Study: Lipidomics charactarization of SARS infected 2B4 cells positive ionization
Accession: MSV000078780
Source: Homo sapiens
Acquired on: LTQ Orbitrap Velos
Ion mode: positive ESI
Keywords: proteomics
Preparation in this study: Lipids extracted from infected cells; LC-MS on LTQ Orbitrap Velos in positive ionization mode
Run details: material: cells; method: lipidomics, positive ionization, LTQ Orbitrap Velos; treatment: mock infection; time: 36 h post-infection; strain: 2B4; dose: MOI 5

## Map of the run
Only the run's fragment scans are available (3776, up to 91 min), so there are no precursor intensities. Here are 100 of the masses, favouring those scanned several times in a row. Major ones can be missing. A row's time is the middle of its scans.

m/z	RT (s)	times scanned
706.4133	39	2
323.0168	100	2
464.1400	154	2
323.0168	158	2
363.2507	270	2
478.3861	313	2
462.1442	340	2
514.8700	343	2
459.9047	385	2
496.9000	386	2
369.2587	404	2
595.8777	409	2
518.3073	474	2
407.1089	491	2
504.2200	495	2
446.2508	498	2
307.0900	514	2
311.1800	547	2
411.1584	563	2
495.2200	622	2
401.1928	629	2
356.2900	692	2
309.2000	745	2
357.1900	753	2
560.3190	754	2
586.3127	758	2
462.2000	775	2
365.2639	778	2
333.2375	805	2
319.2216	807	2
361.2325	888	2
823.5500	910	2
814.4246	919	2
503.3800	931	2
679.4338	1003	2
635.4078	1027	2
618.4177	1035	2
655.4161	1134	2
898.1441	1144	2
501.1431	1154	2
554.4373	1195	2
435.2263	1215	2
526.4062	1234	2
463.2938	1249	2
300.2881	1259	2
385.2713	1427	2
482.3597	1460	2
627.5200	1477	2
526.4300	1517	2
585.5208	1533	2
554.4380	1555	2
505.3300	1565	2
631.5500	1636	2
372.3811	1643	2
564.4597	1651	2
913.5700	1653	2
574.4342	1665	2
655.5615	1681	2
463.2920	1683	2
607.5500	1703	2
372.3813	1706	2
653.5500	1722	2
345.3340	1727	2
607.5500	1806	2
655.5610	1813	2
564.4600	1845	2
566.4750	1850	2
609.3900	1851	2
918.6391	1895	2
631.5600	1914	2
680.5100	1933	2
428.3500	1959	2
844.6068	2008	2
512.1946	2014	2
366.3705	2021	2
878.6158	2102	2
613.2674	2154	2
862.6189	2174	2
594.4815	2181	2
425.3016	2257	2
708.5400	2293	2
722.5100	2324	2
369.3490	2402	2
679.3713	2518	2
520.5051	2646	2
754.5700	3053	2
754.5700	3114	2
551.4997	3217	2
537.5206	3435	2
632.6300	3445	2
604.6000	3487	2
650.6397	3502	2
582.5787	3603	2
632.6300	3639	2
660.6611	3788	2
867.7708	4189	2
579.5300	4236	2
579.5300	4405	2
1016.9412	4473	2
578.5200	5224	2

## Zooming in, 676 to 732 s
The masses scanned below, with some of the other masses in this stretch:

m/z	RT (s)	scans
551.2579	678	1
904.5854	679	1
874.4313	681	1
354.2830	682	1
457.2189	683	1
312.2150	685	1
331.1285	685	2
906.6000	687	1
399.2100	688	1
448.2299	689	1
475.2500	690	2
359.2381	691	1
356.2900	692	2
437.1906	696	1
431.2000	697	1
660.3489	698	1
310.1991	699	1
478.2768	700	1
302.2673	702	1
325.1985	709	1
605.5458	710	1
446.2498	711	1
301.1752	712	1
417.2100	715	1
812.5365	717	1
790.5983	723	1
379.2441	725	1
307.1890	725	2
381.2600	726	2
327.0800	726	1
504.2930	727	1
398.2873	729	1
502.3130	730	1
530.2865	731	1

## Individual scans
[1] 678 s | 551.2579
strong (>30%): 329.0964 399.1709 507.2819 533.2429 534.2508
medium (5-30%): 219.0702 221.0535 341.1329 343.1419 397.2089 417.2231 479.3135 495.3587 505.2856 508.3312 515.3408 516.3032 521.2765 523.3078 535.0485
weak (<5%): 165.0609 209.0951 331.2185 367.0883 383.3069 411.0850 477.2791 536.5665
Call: Tentative composition C30H40NaO8+.

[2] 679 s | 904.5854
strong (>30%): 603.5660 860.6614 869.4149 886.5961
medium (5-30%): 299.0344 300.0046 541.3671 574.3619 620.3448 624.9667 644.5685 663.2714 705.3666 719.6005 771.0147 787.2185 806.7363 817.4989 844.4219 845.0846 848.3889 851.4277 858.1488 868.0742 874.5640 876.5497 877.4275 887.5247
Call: Tentative composition C47H87NO13P+. A better scan would help confirm this.

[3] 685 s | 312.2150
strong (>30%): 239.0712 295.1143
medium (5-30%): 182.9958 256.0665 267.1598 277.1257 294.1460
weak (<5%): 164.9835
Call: Tentative composition C17H30NO4+. A better scan would help confirm this. Some main peaks are unassigned, so the spectrum may be mixed.

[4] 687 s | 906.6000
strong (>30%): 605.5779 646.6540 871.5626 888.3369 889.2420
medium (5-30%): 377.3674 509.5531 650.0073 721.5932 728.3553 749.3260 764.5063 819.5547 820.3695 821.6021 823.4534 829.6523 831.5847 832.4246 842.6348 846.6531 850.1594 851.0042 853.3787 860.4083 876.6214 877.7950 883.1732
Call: Tentative composition C47H89NO13P+.

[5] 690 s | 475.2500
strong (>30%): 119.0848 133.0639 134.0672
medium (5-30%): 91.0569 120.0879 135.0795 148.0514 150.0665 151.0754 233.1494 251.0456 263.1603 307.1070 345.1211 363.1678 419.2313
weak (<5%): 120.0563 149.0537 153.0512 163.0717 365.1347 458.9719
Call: Fragments with one fitting formula: 135.0795 C9H11O+, 119.0848 C9H11+.

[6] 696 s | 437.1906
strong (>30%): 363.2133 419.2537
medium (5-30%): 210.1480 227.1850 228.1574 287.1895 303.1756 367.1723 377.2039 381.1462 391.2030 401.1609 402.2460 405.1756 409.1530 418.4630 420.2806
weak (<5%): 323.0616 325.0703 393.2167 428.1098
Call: Tentative composition C24H30NaO6+. A better scan would help confirm this.

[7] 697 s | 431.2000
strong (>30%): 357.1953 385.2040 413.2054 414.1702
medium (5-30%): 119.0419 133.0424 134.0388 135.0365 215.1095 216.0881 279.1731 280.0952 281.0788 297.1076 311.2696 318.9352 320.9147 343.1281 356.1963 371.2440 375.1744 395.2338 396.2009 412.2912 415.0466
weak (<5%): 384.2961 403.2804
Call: Tentative composition C22H32NaO7+. A better scan would help confirm this. Some main peaks are unassigned, so the spectrum may be mixed.

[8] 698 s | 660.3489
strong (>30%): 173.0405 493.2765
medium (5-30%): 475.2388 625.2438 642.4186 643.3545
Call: Likely CC(C)(c1ccc(OCC(O)CO)cc1)c1ccc(OCC(O)COc2ccc(C(C)(C)c3ccc(OCC4CO4)cc3)cc2)cc1 (C39H46O8, [M+NH4]+). Estimated probability 0.72. Likely class: Benzene and substituted derivatives. A better scan would help confirm this.
Structure candidates for C39H46O8 [M+NH4]+, most likely first:
  CC(C)(c1ccc(OCC(O)CO)cc1)c1ccc(OCC(O)COc2ccc(C(C)(C)c3ccc(OCC4CO4)cc3)cc2)cc1: 72%
  not listed: 28%
Assigned peaks:
  493.2765 C27H41O8+

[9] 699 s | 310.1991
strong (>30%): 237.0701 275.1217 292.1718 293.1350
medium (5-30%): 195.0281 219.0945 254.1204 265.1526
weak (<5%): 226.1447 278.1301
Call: Tentative composition C17H28NO4+. Some main peaks are unassigned, so the spectrum may be mixed.

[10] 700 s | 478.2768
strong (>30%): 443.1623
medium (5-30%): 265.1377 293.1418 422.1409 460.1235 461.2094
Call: Composition C26H40NO7+; not identified further. A better scan would help confirm this. Some main peaks are unassigned, so the spectrum may be mixed.

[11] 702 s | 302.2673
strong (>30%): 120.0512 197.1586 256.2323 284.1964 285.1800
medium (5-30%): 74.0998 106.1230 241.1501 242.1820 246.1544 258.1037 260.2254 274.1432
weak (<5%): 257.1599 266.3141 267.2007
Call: Tentative composition C17H36NO3+. Some main peaks are unassigned, so the spectrum may be mixed.

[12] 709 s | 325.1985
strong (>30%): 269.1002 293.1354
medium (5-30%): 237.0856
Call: Tentative composition C18H29O5+. A better scan would help confirm this. Some main peaks are unassigned, so the spectrum may be mixed.

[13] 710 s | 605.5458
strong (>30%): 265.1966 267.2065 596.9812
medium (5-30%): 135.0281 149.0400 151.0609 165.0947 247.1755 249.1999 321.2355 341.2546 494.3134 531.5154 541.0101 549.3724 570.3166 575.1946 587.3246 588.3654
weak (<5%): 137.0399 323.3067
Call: Composition C39H73O4+; not identified further. A better scan would help confirm this.

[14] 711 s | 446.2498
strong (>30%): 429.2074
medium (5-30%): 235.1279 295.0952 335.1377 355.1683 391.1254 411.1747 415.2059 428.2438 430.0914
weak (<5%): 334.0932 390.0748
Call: Tentative composition C25H36NO6+. A better scan would help confirm this. Some main peaks are unassigned, so the spectrum may be mixed.

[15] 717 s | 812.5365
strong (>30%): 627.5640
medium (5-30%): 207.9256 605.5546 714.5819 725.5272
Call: Tentative composition C44H79NO10P+. A better scan would help confirm this.

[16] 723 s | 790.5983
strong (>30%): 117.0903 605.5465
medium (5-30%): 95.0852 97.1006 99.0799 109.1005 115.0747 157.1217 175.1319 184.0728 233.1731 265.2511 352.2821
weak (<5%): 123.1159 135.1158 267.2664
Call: Fragments with one fitting formula: 157.1217 C9H17O2+, 117.0903 C6H13O2+, 115.0747 C6H11O2+, 109.1005 C8H13+, 99.0799 C6H11O+, 97.1006 C7H13+, 95.0852 C7H11+.

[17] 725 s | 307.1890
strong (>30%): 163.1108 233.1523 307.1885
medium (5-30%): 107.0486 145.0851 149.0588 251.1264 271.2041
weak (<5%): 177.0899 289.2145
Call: Composition C18H27O4+; not identified further. Estimated probability 0.94.
Assigned peaks:
  107.0486 C7H7O+
  145.0851 C7H13O3+
  149.0588 C9H9O2+
  163.1108 C11H15O+
  177.0899 C11H13O2+
  233.1523 C15H21O2+ (C3H6O2 lost)
  251.1264 C14H19O4+ (C4H8 lost)
  307.1885 C18H27O4+ precursor

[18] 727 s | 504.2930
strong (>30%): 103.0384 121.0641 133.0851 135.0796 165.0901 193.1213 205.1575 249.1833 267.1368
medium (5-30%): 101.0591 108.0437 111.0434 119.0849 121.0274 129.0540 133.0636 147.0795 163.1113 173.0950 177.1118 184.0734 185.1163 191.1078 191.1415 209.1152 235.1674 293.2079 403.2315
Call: Tentative composition C28H42NO7+. Estimated probability 0.53.
Assigned peaks:
  101.0591 C5H9O2+
  103.0384 C4H7O3+
  111.0434 C6H7O2+
  119.0849 C9H11+
  121.0274 C7H5O2+
  121.0641 C8H9O+
  129.0540 C6H9O3+
  133.0636 C9H9O+
  135.0796 C9H11O+
  147.0795 C10H11O+
  163.1113 C11H15O+
  165.0901 C10H13O2+
  173.0950 C12H13O+
  185.1163 C10H17O3+
  191.1415 C13H19O+
  193.1213 C12H17O2+
  205.1575 C14H21O+
  209.1152 C12H17O3+
  235.1674 C15H23O2+
  249.1833 C16H25O2+
  267.1368 C18H19O2+

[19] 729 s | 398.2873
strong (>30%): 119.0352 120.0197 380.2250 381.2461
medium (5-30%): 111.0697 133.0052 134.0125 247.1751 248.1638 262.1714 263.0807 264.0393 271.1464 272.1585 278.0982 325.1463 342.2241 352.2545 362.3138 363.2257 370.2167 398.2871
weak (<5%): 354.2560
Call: Tentative composition C22H40NO5+. A better scan would help confirm this.

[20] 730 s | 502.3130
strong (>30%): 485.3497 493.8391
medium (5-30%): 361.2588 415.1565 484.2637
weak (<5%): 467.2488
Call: Tentative composition C29H44NO6+. A better scan would help confirm this. Some main peaks are unassigned, so the spectrum may be mixed.

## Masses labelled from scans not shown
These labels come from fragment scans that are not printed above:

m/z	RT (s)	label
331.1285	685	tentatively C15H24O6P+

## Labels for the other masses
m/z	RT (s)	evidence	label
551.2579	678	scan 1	tentatively C30H40NaO8+
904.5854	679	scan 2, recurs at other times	tentatively C47H87NO13P+ (perhaps background, or a peak's tail)
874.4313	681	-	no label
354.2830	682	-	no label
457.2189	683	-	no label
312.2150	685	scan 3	tentatively C17H30NO4+ (the spectrum may be mixed)
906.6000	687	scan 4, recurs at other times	tentatively C47H89NO13P+ (perhaps background, or a peak's tail)
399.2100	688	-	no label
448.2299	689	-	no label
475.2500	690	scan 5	no label
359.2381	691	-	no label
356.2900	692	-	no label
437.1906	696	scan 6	tentatively C24H30NaO6+
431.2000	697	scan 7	tentatively C22H32NaO7+ (the spectrum may be mixed)
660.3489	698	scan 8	likely CC(C)(c1ccc(OCC(O)CO)cc1)c1ccc(OCC(O)COc2ccc(C(C)(C)c3ccc(OCC4CO4)cc3)cc2)cc1, C39H46O8 [M+NH4]+, usually a lab contaminant
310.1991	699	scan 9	tentatively C17H28NO4+ (the spectrum may be mixed)
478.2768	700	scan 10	probably C26H40NO7+ (the spectrum may be mixed)
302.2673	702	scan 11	tentatively C17H36NO3+ (the spectrum may be mixed)
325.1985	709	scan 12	tentatively C18H29O5+ (the spectrum may be mixed)
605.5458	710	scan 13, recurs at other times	probably C39H73O4+ (perhaps background, or a peak's tail)
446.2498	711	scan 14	tentatively C25H36NO6+ (the spectrum may be mixed)
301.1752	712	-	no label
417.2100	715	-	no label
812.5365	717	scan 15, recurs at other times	tentatively C44H79NO10P+ (perhaps background, or a peak's tail)
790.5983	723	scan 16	no label
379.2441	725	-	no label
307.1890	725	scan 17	C18H27O4+
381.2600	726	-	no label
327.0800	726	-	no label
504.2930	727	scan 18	tentatively C28H42NO7+
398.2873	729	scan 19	tentatively C22H40NO5+
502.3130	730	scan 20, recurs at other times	tentatively C29H44NO6+ (the spectrum may be mixed) (perhaps background, or a peak's tail)
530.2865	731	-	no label